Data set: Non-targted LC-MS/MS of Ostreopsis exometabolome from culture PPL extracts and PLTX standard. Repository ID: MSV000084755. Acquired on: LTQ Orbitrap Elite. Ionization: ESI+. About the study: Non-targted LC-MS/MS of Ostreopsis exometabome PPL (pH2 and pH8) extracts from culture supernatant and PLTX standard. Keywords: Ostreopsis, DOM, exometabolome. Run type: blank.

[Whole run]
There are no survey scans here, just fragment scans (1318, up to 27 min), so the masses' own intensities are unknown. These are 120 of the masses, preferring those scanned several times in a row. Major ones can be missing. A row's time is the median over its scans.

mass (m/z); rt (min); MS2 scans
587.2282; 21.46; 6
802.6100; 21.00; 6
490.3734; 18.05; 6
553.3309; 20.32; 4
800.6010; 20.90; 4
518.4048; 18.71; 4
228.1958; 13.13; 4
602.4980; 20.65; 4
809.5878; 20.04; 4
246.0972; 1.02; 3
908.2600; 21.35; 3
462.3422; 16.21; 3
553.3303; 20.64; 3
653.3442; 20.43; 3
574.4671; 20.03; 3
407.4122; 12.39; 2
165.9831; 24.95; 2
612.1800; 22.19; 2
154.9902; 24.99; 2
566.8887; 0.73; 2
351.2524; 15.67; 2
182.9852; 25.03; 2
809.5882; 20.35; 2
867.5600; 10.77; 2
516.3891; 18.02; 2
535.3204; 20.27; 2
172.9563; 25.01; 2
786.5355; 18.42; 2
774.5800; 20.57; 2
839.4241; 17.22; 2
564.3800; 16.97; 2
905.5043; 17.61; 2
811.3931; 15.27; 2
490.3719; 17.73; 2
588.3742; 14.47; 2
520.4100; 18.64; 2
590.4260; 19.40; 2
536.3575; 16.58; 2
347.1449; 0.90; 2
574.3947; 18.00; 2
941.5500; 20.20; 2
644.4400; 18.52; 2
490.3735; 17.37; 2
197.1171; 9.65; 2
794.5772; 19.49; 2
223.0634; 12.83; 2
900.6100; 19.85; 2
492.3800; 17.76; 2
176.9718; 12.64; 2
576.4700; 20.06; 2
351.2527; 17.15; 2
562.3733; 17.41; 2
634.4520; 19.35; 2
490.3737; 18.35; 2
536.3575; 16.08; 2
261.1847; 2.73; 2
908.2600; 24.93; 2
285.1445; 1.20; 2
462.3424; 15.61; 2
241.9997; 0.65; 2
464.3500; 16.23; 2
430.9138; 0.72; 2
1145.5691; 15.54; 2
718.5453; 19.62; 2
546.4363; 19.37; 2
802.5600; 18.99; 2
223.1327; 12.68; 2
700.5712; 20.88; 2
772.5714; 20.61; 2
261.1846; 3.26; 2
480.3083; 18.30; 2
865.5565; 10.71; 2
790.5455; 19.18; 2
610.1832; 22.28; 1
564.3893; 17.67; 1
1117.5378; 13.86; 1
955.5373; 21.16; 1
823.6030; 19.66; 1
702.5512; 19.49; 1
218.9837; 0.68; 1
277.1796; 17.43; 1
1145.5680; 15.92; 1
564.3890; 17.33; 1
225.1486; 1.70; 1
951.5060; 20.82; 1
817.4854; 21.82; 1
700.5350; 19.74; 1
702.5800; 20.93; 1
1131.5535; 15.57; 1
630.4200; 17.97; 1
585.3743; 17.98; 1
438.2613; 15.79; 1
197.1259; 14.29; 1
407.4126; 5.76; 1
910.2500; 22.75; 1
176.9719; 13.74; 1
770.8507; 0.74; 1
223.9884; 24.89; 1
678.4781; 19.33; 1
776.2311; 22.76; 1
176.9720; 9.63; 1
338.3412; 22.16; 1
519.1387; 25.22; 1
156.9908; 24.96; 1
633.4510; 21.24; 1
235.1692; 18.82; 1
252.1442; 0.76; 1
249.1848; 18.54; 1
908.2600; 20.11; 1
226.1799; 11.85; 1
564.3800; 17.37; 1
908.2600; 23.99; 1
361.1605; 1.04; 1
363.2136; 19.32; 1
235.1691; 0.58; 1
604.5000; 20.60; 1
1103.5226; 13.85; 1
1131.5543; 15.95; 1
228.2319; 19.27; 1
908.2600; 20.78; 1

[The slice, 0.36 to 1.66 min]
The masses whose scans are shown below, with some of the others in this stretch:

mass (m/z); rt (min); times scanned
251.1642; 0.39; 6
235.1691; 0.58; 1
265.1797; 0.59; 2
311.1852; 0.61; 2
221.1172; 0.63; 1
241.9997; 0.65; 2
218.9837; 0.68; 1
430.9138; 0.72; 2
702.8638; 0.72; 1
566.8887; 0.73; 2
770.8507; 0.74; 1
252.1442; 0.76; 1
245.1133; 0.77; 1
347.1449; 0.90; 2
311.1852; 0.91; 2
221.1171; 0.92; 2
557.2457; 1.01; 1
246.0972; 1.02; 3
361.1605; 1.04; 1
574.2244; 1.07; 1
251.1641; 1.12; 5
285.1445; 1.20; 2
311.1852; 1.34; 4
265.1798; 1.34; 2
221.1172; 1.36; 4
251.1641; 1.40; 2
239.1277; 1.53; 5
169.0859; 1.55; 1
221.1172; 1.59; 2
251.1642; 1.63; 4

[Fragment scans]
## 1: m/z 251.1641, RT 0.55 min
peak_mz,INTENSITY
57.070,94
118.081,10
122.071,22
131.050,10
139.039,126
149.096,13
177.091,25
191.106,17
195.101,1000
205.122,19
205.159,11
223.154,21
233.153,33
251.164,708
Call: Composition C15H23O3+; not identified further. Estimated probability 1.00.
Peak formulas, by exact mass: 251.164: C15H23O3+ (precursor); 195.101: C11H15O3+ (loss of C4H8); 139.039: C7H7O3+ (loss of C8H16); 57.070: C4H9+ (loss of C11H14O3)

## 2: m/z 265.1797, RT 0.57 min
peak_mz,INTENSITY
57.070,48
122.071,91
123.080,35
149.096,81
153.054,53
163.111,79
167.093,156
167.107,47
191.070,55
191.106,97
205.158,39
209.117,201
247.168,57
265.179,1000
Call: Composition C16H25O3+; not identified further. Estimated probability 0.98.
Peak formulas, by exact mass: 265.179: C16H25O3+ (precursor); 247.168: C16H23O2+ (loss of H2O); 209.117: C12H17O3+ (loss of C4H8); 205.158: C14H21O+ (loss of C2H4O2); 191.106: C12H15O2+ (loss of C4H10O); 167.107: C10H15O2+ (loss of C6H10O); 163.111: C11H15O+ (loss of C5H10O2); 153.054: C8H9O3+ (loss of C8H16); 149.096: C10H13O+ (loss of C6H12O2); 123.080: C8H11O+ (loss of C8H14O2); 57.070: C4H9+

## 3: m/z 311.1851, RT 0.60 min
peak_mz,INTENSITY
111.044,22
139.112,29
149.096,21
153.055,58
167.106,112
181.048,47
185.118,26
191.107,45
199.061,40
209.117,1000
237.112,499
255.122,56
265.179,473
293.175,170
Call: Composition C17H27O5+; not identified further. Estimated probability 0.94.
Peak formulas, by exact mass: 293.175: C17H25O4+ (loss of H2O); 265.179: C16H25O3+ (loss of CH2O2); 255.122: C13H19O5+ (loss of C4H8); 237.112: C13H17O4+ (loss of C4H10O); 209.117: C12H17O3+ (loss of C5H10O2); 191.107: C12H15O2+ (loss of C5H12O3); 181.048: C9H9O4+ (loss of C8H18O); 167.106: C10H15O2+ (loss of C7H12O3); 153.055: C8H9O3+ (loss of C9H18O2)

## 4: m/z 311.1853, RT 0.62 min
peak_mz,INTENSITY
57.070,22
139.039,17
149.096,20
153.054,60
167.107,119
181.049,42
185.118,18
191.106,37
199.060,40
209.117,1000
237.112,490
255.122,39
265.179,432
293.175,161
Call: Composition C17H27O5+; not identified further. Estimated probability 0.94.
Peak formulas, by exact mass: 293.175: C17H25O4+ (loss of H2O); 265.179: C16H25O3+ (loss of CH2O2); 237.112: C13H17O4+ (loss of C4H10O); 209.117: C12H17O3+ (loss of C5H10O2); 181.049: C9H9O4+ (loss of C8H18O); 167.107: C10H15O2+ (loss of C7H12O3); 153.054: C8H9O3+ (loss of C9H18O2)

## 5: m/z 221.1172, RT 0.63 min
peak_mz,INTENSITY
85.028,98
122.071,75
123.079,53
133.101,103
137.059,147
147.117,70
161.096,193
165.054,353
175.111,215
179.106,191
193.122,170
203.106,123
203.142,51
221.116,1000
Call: Composition C13H17O3+; not identified further. Estimated probability 1.00.
Peak formulas, by exact mass: 221.116: C13H17O3+ (precursor); 203.106: C13H15O2+ (loss of H2O); 193.122: C12H17O2+ (loss of CO); 179.106: C11H15O2+ (loss of C2H2O); 175.111: C12H15O+ (loss of CH2O2); 165.054: C9H9O3+ (loss of C4H8); 161.096: C11H13O+ (loss of C2H4O2); 147.117: C11H15+ (loss of C2H2O3); 137.059: C8H9O2+ (loss of C5H8O); 133.101: C10H13+ (loss of C3H4O3); 85.028: C4H5O2+ (loss of C9H12O)

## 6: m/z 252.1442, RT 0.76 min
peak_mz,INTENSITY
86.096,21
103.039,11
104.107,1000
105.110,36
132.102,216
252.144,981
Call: Likely formula C10H22NO6 ([M]+, ion C10H22NO6+). Estimated probability 0.80.
Chance of each structure for C10H22NO6 [M]+: C[N+](C)(C)CCOC(=O)C(O)C(O)C(O)CO (in silico) (20%); something else (80%)
Peak formulas, by exact mass: 252.144: C10H22NO6+ (precursor); 132.102: C6H14NO2+ (loss of C4H8O4); 104.107: C5H14NO+ (loss of C5H8O5)

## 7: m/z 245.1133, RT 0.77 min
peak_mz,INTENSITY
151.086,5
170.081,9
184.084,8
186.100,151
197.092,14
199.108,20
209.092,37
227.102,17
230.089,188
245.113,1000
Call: [M+H]+ of C10H16N2O5, probably Palythine, COC1=C(NCC(=O)O)CC(O)(CO)CC1=N. Estimated probability 0.79.
Chance of each structure for C10H16N2O5 [M+H]+: Palythine, COC1=C(NCC(=O)O)CC(O)(CO)CC1=N (79%); something else (21%)
Peak formulas, by exact mass: 245.113: C10H17N2O5+ (precursor); 230.089: C9H14N2O5+•; 227.102: C10H15N2O4+ (loss of H2O); 209.092: C10H13N2O3+ (loss of 2 H2O); 199.108: C9H15N2O3+ (loss of CH2O2); 197.092: C9H13N2O3+ (loss of CH4O2); 170.081: C8H12NO3+ (loss of C2H5NO2)

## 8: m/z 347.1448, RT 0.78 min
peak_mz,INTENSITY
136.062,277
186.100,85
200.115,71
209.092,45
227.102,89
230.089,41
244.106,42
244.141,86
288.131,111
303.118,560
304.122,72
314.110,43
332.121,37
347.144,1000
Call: [M+H]+ of C14H22N2O8, probably Porphyra-334, COC1=C(NC(C(=O)O)C(C)O)CC(O)(CO)CC1=NCC(=O)O. Estimated probability 0.71. Class: Carboxylic acids and derivatives.
Chance of each structure for C14H22N2O8 [M+H]+: Porphyra-334, COC1=C(NC(C(=O)O)C(C)O)CC(O)(CO)CC1=NCC(=O)O (71%); something else (29%)
Peak formulas, by exact mass: 347.144: C14H23N2O8+ (precursor); 303.118: C12H19N2O7+ (loss of C2H4O); 288.131: C12H20N2O6+•; 227.102: C10H15N2O4+ (loss of C4H8O4); 209.092: C10H13N2O3+ (loss of C4H10O5)

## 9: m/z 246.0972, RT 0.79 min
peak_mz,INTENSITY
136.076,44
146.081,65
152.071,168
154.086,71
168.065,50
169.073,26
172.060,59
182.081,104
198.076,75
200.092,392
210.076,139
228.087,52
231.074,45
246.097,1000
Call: Tentatively Mycosporine glycine, COC1=C(NCC(=O)O)CC(O)(CO)CC1=O (C10H15NO6, [M+H]+). Estimated probability 0.53.
Chance of each structure for C10H15NO6 [M+H]+: Mycosporine glycine, COC1=C(NCC(=O)O)CC(O)(CO)CC1=O (53%); something else (47%)
Peak formulas, by exact mass: 246.097: C10H16NO6+ (precursor); 231.074: C9H13NO6+•; 228.087: C10H14NO5+ (loss of H2O); 210.076: C10H12NO4+ (loss of 2 H2O); 200.092: C9H14NO4+ (loss of CH2O2); 198.076: C9H12NO4+ (loss of CH4O2); 182.081: C9H12NO3+ (loss of CH2O2 + H2O); 172.060: C7H10NO4+ (loss of C3H6O2); 168.065: C8H10NO3+ (loss of C2H6O3); 154.086: C8H12NO2+ (loss of C2H4O4); 152.071: C8H10NO2+ (loss of C2H6O4); 146.081: C6H12NO3+ (loss of C4H4O3); 136.076: C8H10NO+ (loss of C2H6O5)

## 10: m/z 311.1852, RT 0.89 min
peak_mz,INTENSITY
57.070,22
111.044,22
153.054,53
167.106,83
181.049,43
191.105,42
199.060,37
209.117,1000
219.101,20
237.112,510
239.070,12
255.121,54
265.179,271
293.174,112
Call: Composition C17H27O5+; not identified further. Estimated probability 0.94.
Peak formulas, by exact mass: 293.174: C17H25O4+ (loss of H2O); 265.179: C16H25O3+ (loss of CH2O2); 255.121: C13H19O5+ (loss of C4H8); 237.112: C13H17O4+ (loss of C4H10O); 209.117: C12H17O3+ (loss of C5H10O2); 191.105: C12H15O2+ (loss of C5H12O3); 181.049: C9H9O4+ (loss of C8H18O); 167.106: C10H15O2+ (loss of C7H12O3); 153.054: C8H9O3+ (loss of C9H18O2)

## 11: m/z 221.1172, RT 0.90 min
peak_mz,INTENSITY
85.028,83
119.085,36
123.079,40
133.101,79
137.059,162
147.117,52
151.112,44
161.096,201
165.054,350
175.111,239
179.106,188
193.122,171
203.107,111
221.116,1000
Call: Composition C13H17O3+; not identified further. Estimated probability 1.00.
Peak formulas, by exact mass: 221.116: C13H17O3+ (precursor); 203.107: C13H15O2+ (loss of H2O); 193.122: C12H17O2+ (loss of CO); 179.106: C11H15O2+ (loss of C2H2O); 175.111: C12H15O+ (loss of CH2O2); 165.054: C9H9O3+ (loss of C4H8); 161.096: C11H13O+ (loss of C2H4O2); 151.112: C10H15O+ (loss of C3H2O2); 147.117: C11H15+ (loss of C2H2O3); 137.059: C8H9O2+ (loss of C5H8O); 133.101: C10H13+ (loss of C3H4O3); 123.079: C8H11O+ (loss of C5H6O2); 119.085: C9H11+ (loss of C4H6O3); 85.028: C4H5O2+ (loss of C9H12O)

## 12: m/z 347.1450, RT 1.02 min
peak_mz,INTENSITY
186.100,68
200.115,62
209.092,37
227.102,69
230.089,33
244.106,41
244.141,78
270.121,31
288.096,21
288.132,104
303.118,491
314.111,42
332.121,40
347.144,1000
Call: Level 3: C14H22N2O8 | [M+H]+ | Porphyra-334 or isomer | COC1=C(NC(C(=O)O)C(C)O)CC(O)(CO)CC1=NCC(=O)O.
Peak formulas, by exact mass: 347.144: C14H23N2O8+ (precursor); 303.118: C12H19N2O7+ (loss of C2H4O); 288.132: C12H20N2O6+•; 227.102: C10H15N2O4+ (loss of C4H8O4); 209.092: C10H13N2O3+ (loss of C4H10O5)

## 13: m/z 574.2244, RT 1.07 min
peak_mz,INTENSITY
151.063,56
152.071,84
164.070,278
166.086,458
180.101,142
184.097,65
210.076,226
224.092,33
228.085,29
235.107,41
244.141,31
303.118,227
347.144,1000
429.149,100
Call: Small ions: 166.086 C9H12NO2+, 152.071 C8H10NO2+. Formula candidates: C24H36N3O13+ 0.18. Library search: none.

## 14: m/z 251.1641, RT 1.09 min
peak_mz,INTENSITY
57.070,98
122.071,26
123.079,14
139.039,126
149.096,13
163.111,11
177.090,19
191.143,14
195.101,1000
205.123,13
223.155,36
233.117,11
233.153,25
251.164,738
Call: Composition C15H23O3+; not identified further. Estimated probability 1.00. Class: Benzene and substituted derivatives.
Peak formulas, by exact mass: 251.164: C15H23O3+ (precursor); 195.101: C11H15O3+ (loss of C4H8); 139.039: C7H7O3+ (loss of C8H16); 57.070: C4H9+ (loss of C11H14O3)

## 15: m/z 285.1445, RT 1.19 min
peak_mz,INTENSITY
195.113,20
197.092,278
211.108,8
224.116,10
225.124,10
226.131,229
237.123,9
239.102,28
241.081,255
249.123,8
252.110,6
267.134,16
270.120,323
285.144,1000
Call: C13H20N2O5, seen as [M+H]+. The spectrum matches Palythene, C(=CC)NC1=C(OC)C(=NCC(=O)O)CC(O)(CO)C1 (MSI level 2). Ambiguous: CCC=NC1=C(OC)C(=NCC(=O)O)CC(O)(CO)C1 fits too.
Peak formulas, by exact mass: 285.144: C13H21N2O5+ (precursor); 270.120: C12H18N2O5+•; 267.134: C13H19N2O4+ (loss of H2O); 241.081: C10H13N2O5+ (loss of C3H8); 239.102: C11H15N2O4+ (loss of C2H6O); 226.131: C11H18N2O3+•; 197.092: C9H13N2O3+ (loss of C4H8O2); 195.113: C10H15N2O2+ (loss of C3H6O3)

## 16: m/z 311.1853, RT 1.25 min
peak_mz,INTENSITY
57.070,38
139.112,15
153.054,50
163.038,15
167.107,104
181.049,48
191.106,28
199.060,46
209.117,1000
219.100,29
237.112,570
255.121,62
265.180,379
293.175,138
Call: Composition C17H27O5+; not identified further. Estimated probability 0.94.
Peak formulas, by exact mass: 293.175: C17H25O4+ (loss of H2O); 265.180: C16H25O3+ (loss of CH2O2); 237.112: C13H17O4+ (loss of C4H10O); 209.117: C12H17O3+ (loss of C5H10O2); 199.060: C9H11O5+ (loss of C8H16); 181.049: C9H9O4+ (loss of C8H18O); 167.107: C10H15O2+ (loss of C7H12O3); 153.054: C8H9O3+ (loss of C9H18O2)

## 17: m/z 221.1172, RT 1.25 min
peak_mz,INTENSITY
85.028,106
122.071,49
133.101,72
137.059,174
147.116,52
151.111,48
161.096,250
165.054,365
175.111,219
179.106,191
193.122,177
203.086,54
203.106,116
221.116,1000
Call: Composition C13H17O3+; not identified further. Estimated probability 1.00.
Peak formulas, by exact mass: 221.116: C13H17O3+ (precursor); 203.106: C13H15O2+ (loss of H2O); 193.122: C12H17O2+ (loss of CO); 179.106: C11H15O2+ (loss of C2H2O); 175.111: C12H15O+ (loss of CH2O2); 165.054: C9H9O3+ (loss of C4H8); 161.096: C11H13O+ (loss of C2H4O2); 151.111: C10H15O+ (loss of C3H2O2); 147.116: C11H15+ (loss of C2H2O3); 137.059: C8H9O2+ (loss of C5H8O); 133.101: C10H13+ (loss of C3H4O3); 85.028: C4H5O2+ (loss of C9H12O)

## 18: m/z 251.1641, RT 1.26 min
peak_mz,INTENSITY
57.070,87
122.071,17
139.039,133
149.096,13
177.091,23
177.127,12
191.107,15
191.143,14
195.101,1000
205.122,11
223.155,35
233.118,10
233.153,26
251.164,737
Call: Composition C15H23O3+; not identified further. Estimated probability 1.00.
Peak formulas, by exact mass: 251.164: C15H23O3+ (precursor); 195.101: C11H15O3+ (loss of C4H8); 139.039: C7H7O3+ (loss of C8H16); 57.070: C4H9+ (loss of C11H14O3)

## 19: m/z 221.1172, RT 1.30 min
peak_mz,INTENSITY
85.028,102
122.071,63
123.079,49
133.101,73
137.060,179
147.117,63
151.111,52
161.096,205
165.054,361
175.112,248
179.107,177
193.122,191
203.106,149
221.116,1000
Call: Composition C13H17O3+; not identified further. Estimated probability 1.00.
Peak formulas, by exact mass: 221.116: C13H17O3+ (precursor); 203.106: C13H15O2+ (loss of H2O); 193.122: C12H17O2+ (loss of CO); 179.107: C11H15O2+ (loss of C2H2O); 175.112: C12H15O+ (loss of CH2O2); 165.054: C9H9O3+ (loss of C4H8); 161.096: C11H13O+ (loss of C2H4O2); 151.111: C10H15O+ (loss of C3H2O2); 147.117: C11H15+ (loss of C2H2O3); 137.060: C8H9O2+ (loss of C5H8O); 133.101: C10H13+ (loss of C3H4O3); 123.079: C8H11O+ (loss of C5H6O2); 85.028: C4H5O2+ (loss of C9H12O)

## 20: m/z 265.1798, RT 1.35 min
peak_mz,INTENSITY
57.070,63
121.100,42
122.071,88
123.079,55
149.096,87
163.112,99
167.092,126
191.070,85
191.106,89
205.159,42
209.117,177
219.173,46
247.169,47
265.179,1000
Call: Composition C16H25O3+; not identified further. Estimated probability 0.98.
Peak formulas, by exact mass: 265.179: C16H25O3+ (precursor); 247.169: C16H23O2+ (loss of H2O); 219.173: C15H23O+ (loss of CH2O2); 209.117: C12H17O3+ (loss of C4H8); 205.159: C14H21O+ (loss of C2H4O2); 191.106: C12H15O2+ (loss of C4H10O); 163.112: C11H15O+ (loss of C5H10O2); 149.096: C10H13O+ (loss of C6H12O2); 121.100: C9H13+ (loss of C7H12O3); 57.070: C4H9+

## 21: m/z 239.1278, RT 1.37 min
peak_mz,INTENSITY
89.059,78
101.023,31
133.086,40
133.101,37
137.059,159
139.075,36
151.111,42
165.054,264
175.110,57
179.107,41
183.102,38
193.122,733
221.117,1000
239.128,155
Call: Composition C13H19O4+; not identified further. Estimated probability 1.00.
Peak formulas, by exact mass: 239.128: C13H19O4+ (precursor); 221.117: C13H17O3+ (loss of H2O); 193.122: C12H17O2+ (loss of CH2O2); 179.107: C11H15O2+ (loss of C2H4O2); 175.110: C12H15O+ (loss of CH2O2 + H2O); 165.054: C9H9O3+ (loss of C4H10O); 151.111: C10H15O+ (loss of C3H4O3); 137.059: C8H9O2+ (loss of C5H10O2); 89.059: C4H9O2+ (loss of C9H10O2)

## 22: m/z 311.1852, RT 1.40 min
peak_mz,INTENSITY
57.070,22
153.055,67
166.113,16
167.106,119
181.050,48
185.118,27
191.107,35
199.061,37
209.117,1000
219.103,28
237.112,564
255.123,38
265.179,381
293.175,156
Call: Composition C17H27O5+; not identified further. Estimated probability 0.94.
Peak formulas, by exact mass: 293.175: C17H25O4+ (loss of H2O); 265.179: C16H25O3+ (loss of CH2O2); 237.112: C13H17O4+ (loss of C4H10O); 209.117: C12H17O3+ (loss of C5H10O2); 181.050: C9H9O4+ (loss of C8H18O); 167.106: C10H15O2+ (loss of C7H12O3); 153.055: C8H9O3+ (loss of C9H18O2)

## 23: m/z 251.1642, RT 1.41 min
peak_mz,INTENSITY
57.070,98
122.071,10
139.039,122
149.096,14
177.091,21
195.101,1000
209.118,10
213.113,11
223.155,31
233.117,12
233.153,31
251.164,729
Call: Composition C15H23O3+; not identified further. Estimated probability 1.00.
Peak formulas, by exact mass: 251.164: C15H23O3+ (precursor); 195.101: C11H15O3+ (loss of C4H8); 139.039: C7H7O3+ (loss of C8H16); 57.070: C4H9+ (loss of C11H14O3)

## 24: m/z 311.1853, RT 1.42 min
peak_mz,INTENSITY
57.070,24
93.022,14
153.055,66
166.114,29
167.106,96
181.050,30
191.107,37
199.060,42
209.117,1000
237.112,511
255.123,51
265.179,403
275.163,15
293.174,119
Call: Composition C17H27O5+; not identified further. Estimated probability 0.94.
Peak formulas, by exact mass: 293.174: C17H25O4+ (loss of H2O); 265.179: C16H25O3+ (loss of CH2O2); 255.123: C13H19O5+ (loss of C4H8); 237.112: C13H17O4+ (loss of C4H10O); 209.117: C12H17O3+ (loss of C5H10O2); 199.060: C9H11O5+ (loss of C8H16); 167.106: C10H15O2+ (loss of C7H12O3); 153.055: C8H9O3+ (loss of C9H18O2)

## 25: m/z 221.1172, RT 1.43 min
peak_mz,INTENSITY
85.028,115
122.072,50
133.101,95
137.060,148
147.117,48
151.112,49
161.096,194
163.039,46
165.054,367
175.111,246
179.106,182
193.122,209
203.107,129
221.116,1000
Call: Composition C13H17O3+; not identified further. Estimated probability 1.00.
Peak formulas, by exact mass: 221.116: C13H17O3+ (precursor); 203.107: C13H15O2+ (loss of H2O); 193.122: C12H17O2+ (loss of CO); 179.106: C11H15O2+ (loss of C2H2O); 175.111: C12H15O+ (loss of CH2O2); 165.054: C9H9O3+ (loss of C4H8); 163.039: C9H7O3+ (loss of C4H10); 161.096: C11H13O+ (loss of C2H4O2); 151.112: C10H15O+ (loss of C3H2O2); 147.117: C11H15+ (loss of C2H2O3); 137.060: C8H9O2+ (loss of C5H8O); 133.101: C10H13+ (loss of C3H4O3); 122.072: C8H10O+•; 85.028: C4H5O2+ (loss of C9H12O)

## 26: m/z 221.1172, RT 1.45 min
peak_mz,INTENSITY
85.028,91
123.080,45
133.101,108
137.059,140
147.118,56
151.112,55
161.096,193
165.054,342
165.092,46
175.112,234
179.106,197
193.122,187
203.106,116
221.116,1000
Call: Composition C13H17O3+; not identified further. Estimated probability 1.00.
Peak formulas, by exact mass: 221.116: C13H17O3+ (precursor); 203.106: C13H15O2+ (loss of H2O); 193.122: C12H17O2+ (loss of CO); 179.106: C11H15O2+ (loss of C2H2O); 175.112: C12H15O+ (loss of CH2O2); 165.054: C9H9O3+ (loss of C4H8); 161.096: C11H13O+ (loss of C2H4O2); 151.112: C10H15O+ (loss of C3H2O2); 137.059: C8H9O2+ (loss of C5H8O); 133.101: C10H13+ (loss of C3H4O3); 123.080: C8H11O+ (loss of C5H6O2); 85.028: C4H5O2+ (loss of C9H12O)

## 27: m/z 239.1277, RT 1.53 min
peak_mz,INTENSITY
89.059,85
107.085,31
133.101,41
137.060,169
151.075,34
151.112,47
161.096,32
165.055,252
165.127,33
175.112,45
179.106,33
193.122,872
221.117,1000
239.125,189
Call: Composition C13H19O4+; not identified further. Estimated probability 1.00.
Peak formulas, by exact mass: 239.125: C13H19O4+ (precursor); 221.117: C13H17O3+ (loss of H2O); 193.122: C12H17O2+ (loss of CH2O2); 175.112: C12H15O+ (loss of CH2O2 + H2O); 165.055: C9H9O3+ (loss of C4H10O); 151.112: C10H15O+ (loss of C3H4O3); 137.060: C8H9O2+ (loss of C5H10O2); 133.101: C10H13+ (loss of C3H6O4); 89.059: C4H9O2+ (loss of C9H10O2)

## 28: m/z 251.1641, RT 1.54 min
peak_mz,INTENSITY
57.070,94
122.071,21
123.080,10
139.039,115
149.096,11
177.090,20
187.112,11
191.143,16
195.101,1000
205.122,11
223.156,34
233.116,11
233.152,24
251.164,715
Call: Composition C15H23O3+; not identified further. Estimated probability 1.00.
Peak formulas, by exact mass: 251.164: C15H23O3+ (precursor); 195.101: C11H15O3+ (loss of C4H8); 139.039: C7H7O3+ (loss of C8H16); 57.070: C4H9+ (loss of C11H14O3)

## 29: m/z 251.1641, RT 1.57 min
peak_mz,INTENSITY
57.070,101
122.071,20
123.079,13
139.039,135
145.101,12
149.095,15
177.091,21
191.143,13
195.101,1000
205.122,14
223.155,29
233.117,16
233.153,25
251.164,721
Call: Composition C15H23O3+; not identified further. Estimated probability 1.00.
Peak formulas, by exact mass: 251.164: C15H23O3+ (precursor); 195.101: C11H15O3+ (loss of C4H8); 139.039: C7H7O3+ (loss of C8H16); 57.070: C4H9+ (loss of C11H14O3)

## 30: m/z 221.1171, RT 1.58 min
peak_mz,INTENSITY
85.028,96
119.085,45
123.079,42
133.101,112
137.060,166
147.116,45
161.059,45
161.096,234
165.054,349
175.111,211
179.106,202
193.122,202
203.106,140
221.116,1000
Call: Composition C13H17O3+; not identified further. Estimated probability 1.00.
Peak formulas, by exact mass: 221.116: C13H17O3+ (precursor); 203.106: C13H15O2+ (loss of H2O); 193.122: C12H17O2+ (loss of CO); 179.106: C11H15O2+ (loss of C2H2O); 175.111: C12H15O+ (loss of CH2O2); 165.054: C9H9O3+ (loss of C4H8); 161.096: C11H13O+ (loss of C2H4O2); 161.059: C10H9O2+ (loss of C3H8O); 147.116: C11H15+ (loss of C2H2O3); 137.060: C8H9O2+ (loss of C5H8O); 133.101: C10H13+ (loss of C3H4O3); 119.085: C9H11+ (loss of C4H6O3); 85.028: C4H5O2+ (loss of C9H12O)

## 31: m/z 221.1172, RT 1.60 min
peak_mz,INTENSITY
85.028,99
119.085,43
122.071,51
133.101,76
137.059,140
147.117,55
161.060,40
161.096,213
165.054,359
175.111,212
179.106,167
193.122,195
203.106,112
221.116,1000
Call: Composition C13H17O3+; not identified further. Estimated probability 1.00.
Peak formulas, by exact mass: 221.116: C13H17O3+ (precursor); 203.106: C13H15O2+ (loss of H2O); 193.122: C12H17O2+ (loss of CO); 179.106: C11H15O2+ (loss of C2H2O); 175.111: C12H15O+ (loss of CH2O2); 165.054: C9H9O3+ (loss of C4H8); 161.096: C11H13O+ (loss of C2H4O2); 161.060: C10H9O2+ (loss of C3H8O); 147.117: C11H15+ (loss of C2H2O3); 137.059: C8H9O2+ (loss of C5H8O); 133.101: C10H13+ (loss of C3H4O3); 122.071: C8H10O+•; 119.085: C9H11+ (loss of C4H6O3); 85.028: C4H5O2+ (loss of C9H12O)

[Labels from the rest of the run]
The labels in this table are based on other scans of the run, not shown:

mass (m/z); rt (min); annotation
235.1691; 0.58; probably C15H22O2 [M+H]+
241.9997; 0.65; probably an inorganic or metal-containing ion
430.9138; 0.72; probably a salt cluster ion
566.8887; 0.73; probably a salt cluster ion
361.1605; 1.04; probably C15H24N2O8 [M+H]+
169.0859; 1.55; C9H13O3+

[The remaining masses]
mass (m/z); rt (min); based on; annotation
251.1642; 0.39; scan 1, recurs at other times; C15H23O3+ (perhaps background, or a peak's tail)
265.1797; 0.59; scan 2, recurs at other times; C16H25O3+ (perhaps background, or a peak's tail)
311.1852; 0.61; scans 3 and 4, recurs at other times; C17H27O5+ (perhaps background, or a peak's tail)
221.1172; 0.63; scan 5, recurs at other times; C13H17O3+ (perhaps background, or a peak's tail)
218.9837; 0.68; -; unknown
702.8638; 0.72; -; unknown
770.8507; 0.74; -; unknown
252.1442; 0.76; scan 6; probably C10H22NO6 [M]+
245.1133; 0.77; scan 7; likely Palythine, C10H16N2O5 [M+H]+
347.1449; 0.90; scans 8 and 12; likely Porphyra-334, C14H22N2O8 [M+H]+
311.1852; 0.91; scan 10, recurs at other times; C17H27O5+ (perhaps background, or a peak's tail)
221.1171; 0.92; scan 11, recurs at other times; C13H17O3+ (perhaps background, or a peak's tail)
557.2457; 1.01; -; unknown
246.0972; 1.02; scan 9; tentatively Mycosporine glycine, C10H15NO6 [M+H]+
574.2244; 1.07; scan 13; unknown
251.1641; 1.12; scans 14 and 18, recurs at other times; C15H23O3+ (perhaps background, or a peak's tail)
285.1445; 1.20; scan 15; putatively Palythene or an isomer, C13H20N2O5 [M+H]+
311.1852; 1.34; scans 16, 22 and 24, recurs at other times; C17H27O5+ (perhaps background, or a peak's tail)
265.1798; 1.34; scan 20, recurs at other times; C16H25O3+ (perhaps background, or a peak's tail)
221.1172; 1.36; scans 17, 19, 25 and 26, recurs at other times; C13H17O3+ (perhaps background, or a peak's tail)
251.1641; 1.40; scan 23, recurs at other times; C15H23O3+ (perhaps background, or a peak's tail)
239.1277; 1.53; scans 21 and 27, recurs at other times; C13H19O4+ (perhaps background, or a peak's tail)
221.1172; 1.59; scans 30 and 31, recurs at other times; C13H17O3+ (perhaps background, or a peak's tail)
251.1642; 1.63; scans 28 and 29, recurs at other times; C15H23O3+ (perhaps background, or a peak's tail)